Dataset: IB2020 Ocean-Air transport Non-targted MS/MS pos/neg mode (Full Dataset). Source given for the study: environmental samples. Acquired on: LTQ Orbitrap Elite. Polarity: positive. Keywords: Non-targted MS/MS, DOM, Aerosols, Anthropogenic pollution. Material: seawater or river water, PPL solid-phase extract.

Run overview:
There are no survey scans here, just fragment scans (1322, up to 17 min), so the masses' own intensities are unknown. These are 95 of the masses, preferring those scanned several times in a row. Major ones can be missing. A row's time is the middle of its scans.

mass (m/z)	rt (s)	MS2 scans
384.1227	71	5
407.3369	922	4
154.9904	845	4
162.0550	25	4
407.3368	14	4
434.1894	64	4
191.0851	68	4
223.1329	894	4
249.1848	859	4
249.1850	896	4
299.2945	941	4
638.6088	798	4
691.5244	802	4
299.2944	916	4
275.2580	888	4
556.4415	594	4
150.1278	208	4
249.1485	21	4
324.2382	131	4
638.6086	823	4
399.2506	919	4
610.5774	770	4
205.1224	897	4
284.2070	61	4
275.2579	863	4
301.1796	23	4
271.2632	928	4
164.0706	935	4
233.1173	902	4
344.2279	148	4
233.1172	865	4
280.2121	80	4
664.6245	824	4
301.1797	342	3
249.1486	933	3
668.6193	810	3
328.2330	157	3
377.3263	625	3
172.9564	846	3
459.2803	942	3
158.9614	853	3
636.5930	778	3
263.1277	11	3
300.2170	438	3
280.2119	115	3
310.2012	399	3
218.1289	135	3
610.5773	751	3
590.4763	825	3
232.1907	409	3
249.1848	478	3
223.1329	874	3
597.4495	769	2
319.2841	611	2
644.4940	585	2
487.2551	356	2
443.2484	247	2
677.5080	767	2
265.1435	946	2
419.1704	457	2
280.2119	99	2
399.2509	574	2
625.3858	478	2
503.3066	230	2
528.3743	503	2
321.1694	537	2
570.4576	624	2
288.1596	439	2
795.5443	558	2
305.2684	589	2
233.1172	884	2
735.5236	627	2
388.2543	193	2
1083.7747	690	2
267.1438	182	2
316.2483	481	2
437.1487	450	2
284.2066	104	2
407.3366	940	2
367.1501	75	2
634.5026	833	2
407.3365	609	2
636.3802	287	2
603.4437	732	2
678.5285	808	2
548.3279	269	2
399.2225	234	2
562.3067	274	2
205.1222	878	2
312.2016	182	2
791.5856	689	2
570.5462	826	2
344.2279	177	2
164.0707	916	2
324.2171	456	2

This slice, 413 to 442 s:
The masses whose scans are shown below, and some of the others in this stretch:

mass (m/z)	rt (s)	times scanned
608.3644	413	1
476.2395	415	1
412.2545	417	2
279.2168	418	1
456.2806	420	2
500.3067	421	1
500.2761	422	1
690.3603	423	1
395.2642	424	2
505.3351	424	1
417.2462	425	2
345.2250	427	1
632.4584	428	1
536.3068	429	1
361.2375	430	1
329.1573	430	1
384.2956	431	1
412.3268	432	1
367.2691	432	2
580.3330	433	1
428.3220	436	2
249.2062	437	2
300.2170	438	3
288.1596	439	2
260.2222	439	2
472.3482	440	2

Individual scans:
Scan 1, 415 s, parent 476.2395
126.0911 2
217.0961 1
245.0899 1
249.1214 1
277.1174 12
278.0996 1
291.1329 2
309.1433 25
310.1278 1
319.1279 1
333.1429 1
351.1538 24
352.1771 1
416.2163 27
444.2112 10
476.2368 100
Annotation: Ion formula probably C24H34N3O7+.
Peaks: 126.0911 C7H12NO+; 277.1174 C14H17N2O4+; 291.1329 C15H19N2O4+; 309.1433 C15H21N2O5+; 310.1278 C15H20NO6+; 319.1279 C16H19N2O5+; 333.1429 C17H21N2O5+; 351.1538 C17H23N2O6+; 416.2163 C22H30N3O5+ loss of C2H4O2; 444.2112 C23H30N3O6+ loss of CH4O; 476.2368 C24H34N3O7+ (precursor)

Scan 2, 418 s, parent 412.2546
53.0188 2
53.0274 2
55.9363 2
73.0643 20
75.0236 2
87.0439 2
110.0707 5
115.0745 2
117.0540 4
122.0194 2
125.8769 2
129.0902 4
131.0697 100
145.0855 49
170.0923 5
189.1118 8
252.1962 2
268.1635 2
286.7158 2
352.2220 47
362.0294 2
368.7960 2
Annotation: Fragments with one fitting formula: 145.0855 C7H13O3+, 131.0697 C6H11O3+, 110.0707 C5H8N3+, 73.0643 C4H9O+.

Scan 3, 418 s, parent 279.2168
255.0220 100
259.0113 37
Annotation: Composition C14H31O5+; not identified further. This scan alone may not settle the call.

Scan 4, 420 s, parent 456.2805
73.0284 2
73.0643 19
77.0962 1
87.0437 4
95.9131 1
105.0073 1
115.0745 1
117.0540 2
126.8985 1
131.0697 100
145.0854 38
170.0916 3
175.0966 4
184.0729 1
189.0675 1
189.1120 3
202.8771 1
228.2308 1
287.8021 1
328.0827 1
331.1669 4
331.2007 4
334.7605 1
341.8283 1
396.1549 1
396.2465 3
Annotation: Fragments with one fitting formula: 145.0854 C7H13O3+, 131.0697 C6H11O3+, 73.0643 C4H9O+.

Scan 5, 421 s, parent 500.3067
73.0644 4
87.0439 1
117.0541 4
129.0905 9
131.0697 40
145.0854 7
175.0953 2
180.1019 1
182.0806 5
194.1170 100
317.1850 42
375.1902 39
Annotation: Fragments with one fitting formula: 145.0854 C7H13O3+, 131.0697 C6H11O3+, 129.0905 C7H13O2+.

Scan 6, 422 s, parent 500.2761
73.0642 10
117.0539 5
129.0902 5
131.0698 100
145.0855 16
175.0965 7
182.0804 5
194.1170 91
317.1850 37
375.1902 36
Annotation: Ion formula probably C27H38N3O6+.
Peaks: 73.0642 C4H9O+; 117.0539 C5H9O3+; 129.0902 C7H13O2+; 131.0698 C6H11O3+; 145.0855 C7H13O3+; 175.0965 C8H15O4+; 182.0804 C9H12NO3+; 194.1170 C11H16NO2+; 317.1850 C18H25N2O3+; 375.1902 C20H27N2O5+

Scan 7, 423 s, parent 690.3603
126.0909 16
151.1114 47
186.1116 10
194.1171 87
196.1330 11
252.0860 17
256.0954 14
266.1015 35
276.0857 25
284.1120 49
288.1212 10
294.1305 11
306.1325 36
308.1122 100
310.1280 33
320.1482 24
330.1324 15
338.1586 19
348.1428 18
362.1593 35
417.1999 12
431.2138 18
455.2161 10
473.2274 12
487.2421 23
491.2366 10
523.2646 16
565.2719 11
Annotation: Fragments with one fitting formula: 151.1114 C10H15O+, 126.0909 C7H12NO+. Ranked ion formulas (unconfirmed): C35H52N3O11+, score 0.11.

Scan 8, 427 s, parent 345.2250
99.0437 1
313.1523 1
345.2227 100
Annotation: Ion formula probably C16H34NaO6+. Another ion of the same compound would help confirm this.
Peaks: 99.0437 C5H7O2+; 345.2227 C16H34NaO6+ (precursor)

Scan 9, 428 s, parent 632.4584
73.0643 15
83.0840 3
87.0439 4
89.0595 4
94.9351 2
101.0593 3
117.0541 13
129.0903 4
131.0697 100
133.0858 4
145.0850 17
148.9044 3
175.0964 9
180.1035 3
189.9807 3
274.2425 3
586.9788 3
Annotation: Ion formula probably C30H66NO12+.
Peaks: 73.0643 C4H9O+; 87.0439 C4H7O2+; 89.0595 C4H9O2+; 117.0541 C5H9O3+; 129.0903 C7H13O2+; 131.0697 C6H11O3+; 133.0858 C6H13O3+; 145.0850 C7H13O3+; 175.0964 C8H15O4+

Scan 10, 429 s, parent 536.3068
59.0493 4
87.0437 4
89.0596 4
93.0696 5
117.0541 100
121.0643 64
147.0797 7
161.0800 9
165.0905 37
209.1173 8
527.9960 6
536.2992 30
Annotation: Tentatively COC(=O)COCCOCCOCCOCCOCCOCCOCCOCCOc1ccccc1 (C25H42O11, [M+NH4]+). Likely class: Phenol ethers.
Structure candidates for C25H42O11 [M+NH4]+, most likely first: 0.57 COC(=O)COCCOCCOCCOCCOCCOCCOCCOCCOc1ccccc1; 0.08 O=C(O)CCOCCOCCOCCOCCOCCOCCOCCOCCOc1ccccc1; 0.35 other
Peaks: 59.0493 C3H7O+; 87.0437 C4H7O2+; 93.0696 C7H9+; 117.0541 C5H9O3+; 121.0643 C8H9O+; 147.0797 C10H11O+; 161.0800 C7H13O4+; 165.0905 C10H13O2+; 536.2992 C25H46NO11+ (precursor)

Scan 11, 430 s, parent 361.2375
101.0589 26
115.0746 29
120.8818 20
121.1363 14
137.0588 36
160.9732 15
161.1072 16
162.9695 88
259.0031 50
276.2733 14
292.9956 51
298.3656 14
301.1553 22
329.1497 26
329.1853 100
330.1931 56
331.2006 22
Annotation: Composition C22H33O4+; not identified further. This scan alone may not settle the call.

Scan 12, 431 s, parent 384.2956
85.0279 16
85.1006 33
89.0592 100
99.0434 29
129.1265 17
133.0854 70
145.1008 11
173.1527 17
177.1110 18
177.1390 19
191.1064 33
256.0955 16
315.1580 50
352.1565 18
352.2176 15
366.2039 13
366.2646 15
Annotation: Ion formula probably C18H42NO7+. Likely class: Organooxygen compounds.
Peaks: 85.0279 C4H5O2+; 85.1006 C6H13+; 89.0592 C4H9O2+; 99.0434 C5H7O2+; 129.1265 C8H17O+; 133.0854 C6H13O3+; 145.1008 C11H13+; 173.1527 C10H21O2+; 177.1110 C8H17O4+; 191.1064 C12H15O2+

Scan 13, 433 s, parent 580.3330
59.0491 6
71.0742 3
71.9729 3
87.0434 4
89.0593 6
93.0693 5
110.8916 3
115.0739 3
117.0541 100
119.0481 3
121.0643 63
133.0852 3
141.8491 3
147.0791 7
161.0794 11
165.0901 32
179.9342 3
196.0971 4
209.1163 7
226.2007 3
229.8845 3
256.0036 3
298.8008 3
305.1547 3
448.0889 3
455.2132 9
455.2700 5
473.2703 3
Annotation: Tentatively COC(=O)COCCOCCOCCOCCOCCOCCOCCOCCOCCOc1ccccc1 (C27H46O12, [M+NH4]+).
Structure candidates for C27H46O12 [M+NH4]+, most likely first: 0.55 COC(=O)COCCOCCOCCOCCOCCOCCOCCOCCOCCOc1ccccc1; 0.06 O=C(O)CCOCCOCCOCCOCCOCCOCCOCCOCCOCCOc1ccccc1; 0.39 other
Peaks: 59.0491 C3H7O+; 87.0434 C4H7O2+; 89.0593 C4H9O2+; 93.0693 C7H9+; 117.0541 C5H9O3+; 121.0643 C8H9O+; 147.0791 C10H11O+; 161.0794 C7H13O4+; 165.0901 C10H13O2+; 209.1163 C12H17O3+

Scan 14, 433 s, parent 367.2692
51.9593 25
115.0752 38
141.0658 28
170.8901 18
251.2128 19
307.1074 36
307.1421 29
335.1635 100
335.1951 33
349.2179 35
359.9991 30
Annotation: Ion formula probably C18H39O7+. This scan alone may not settle the call.

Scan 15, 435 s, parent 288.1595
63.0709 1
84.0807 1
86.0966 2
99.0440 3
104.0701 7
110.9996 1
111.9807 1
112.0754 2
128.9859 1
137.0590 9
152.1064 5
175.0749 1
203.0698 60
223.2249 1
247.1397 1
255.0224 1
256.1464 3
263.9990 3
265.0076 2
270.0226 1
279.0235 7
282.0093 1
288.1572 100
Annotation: Likely formula C17H21NO3 ([M+H]+, ion C17H22NO3+).
Structure candidates for C17H21NO3 [M+H]+, most likely first: 0.35 Feruperin, COc1cc(C=CC=CC(=O)N2CCCCC2)ccc1O; 0.03 O=C(C=CC=Cc1ccc(O)c(CO)c1)N1CCCCC1; 0.03 COc1ccc(C=CC=CC(=O)N2CCCCC2)cc1O (in silico); 0.59 other
Peaks: 99.0440 C5H7O2+; 104.0701 C4H10NO2+; 137.0590 C8H9O2+; 152.1064 C9H14NO+; 203.0698 C12H11O3+ loss of C5H11N; 288.1572 C17H22NO3+ (precursor)

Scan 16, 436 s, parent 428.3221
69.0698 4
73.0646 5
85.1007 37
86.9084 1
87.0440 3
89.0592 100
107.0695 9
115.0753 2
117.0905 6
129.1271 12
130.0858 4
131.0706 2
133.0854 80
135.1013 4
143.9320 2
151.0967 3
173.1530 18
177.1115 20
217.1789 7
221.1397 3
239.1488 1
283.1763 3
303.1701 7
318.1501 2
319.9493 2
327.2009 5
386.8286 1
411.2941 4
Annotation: Fragments with one fitting formula: 173.1530 C10H21O2+, 133.0854 C6H13O3+, 129.1271 C8H17O+, 117.0905 C6H13O2+, 107.0695 C4H11O3+, 89.0592 C4H9O2+, 85.1007 C6H13+, 73.0646 C4H9O+.

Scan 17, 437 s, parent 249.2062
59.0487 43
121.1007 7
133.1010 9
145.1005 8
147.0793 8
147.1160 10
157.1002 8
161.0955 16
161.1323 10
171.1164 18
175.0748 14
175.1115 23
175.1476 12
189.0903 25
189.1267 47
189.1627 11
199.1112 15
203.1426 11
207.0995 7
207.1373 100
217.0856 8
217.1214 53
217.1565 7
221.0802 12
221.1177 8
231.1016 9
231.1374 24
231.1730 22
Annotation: Ion formula probably C13H29O4+. This spectrum alone may not be enough to confirm it.

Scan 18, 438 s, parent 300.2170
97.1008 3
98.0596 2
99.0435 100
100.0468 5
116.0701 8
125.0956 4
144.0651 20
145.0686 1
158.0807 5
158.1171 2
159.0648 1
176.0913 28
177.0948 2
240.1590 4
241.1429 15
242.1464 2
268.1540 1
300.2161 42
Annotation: Composition C16H30NO4+; not identified further. Likely class: Fatty Acyls.
Structure candidates for C16H30NO4 [M]+, most likely first: 0.23 [4-carboxy-3-[(E)-oct-2-enoyl]oxybutyl]-trimethylazanium, CCCCCC=CC(=O)OC(CC[N+](C)(C)C)CC(=O)O; 0.77 other
Peaks: 99.0435 C5H7O2+; 116.0701 C5H10NO2+; 125.0956 C8H13O+; 144.0651 C6H10NO3+; 158.0807 C7H12NO3+; 176.0913 C7H14NO4+; 241.1429 C13H21O4+ loss of C3H9N; 300.2161 C16H30NO4+ (precursor)

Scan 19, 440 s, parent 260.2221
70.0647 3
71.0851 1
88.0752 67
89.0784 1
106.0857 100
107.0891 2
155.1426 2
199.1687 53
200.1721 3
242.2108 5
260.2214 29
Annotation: [M+H]+ of C14H29NO3, probably N,N-bis(2-hydroxyethyl)decanamide, CCCCCCCCCC(=O)N(CCO)CCO. Likely class: Fatty Acyls.
Structure candidates for C14H29NO3 [M+H]+, most likely first: 0.77 N,N-bis(2-hydroxyethyl)decanamide, CCCCCCCCCC(=O)N(CCO)CCO; 0.23 other
Peaks: 88.0752 C4H10NO+; 106.0857 C4H12NO2+ (*N(CCO)CCO); 199.1687 C12H23O2+ loss of C2H7NO; 242.2108 C14H28NO2+ loss of H2O; 260.2214 C14H30NO3+ (precursor)

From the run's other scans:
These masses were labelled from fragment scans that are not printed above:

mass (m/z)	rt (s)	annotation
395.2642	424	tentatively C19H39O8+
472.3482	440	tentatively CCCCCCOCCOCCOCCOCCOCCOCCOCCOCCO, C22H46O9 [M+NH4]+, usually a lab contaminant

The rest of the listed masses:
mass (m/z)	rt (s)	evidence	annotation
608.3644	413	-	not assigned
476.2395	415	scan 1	tentatively C24H34N3O7+
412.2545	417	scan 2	not assigned
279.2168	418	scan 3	probably C14H31O5+
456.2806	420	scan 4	not assigned
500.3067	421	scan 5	not assigned
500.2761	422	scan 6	tentatively C27H38N3O6+
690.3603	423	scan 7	not assigned
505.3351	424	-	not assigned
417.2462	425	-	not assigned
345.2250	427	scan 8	tentatively C16H34NaO6+
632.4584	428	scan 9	tentatively C30H66NO12+
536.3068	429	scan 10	tentatively COC(=O)COCCOCCOCCOCCOCCOCCOCCOCCOc1ccccc1, C25H42O11 [M+NH4]+, usually a lab contaminant
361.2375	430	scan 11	probably C22H33O4+
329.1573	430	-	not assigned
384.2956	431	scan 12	tentatively C18H42NO7+, in a PEG-type series, so probably a contaminant
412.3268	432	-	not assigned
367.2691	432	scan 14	tentatively C18H39O7+
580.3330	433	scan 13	tentatively COC(=O)COCCOCCOCCOCCOCCOCCOCCOCCOCCOc1ccccc1, C27H46O12 [M+NH4]+, usually a lab contaminant
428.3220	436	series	likely an ethoxylated polymer, in a series 44.026 Da apart in neutral mass
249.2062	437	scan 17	tentatively C13H29O4+
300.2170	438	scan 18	C16H30NO4+
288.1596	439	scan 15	probably C17H21NO3 [M+H]+
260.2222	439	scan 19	likely N,N-bis(2-hydroxyethyl)decanamide, C14H29NO3 [M+H]+, usually a lab contaminant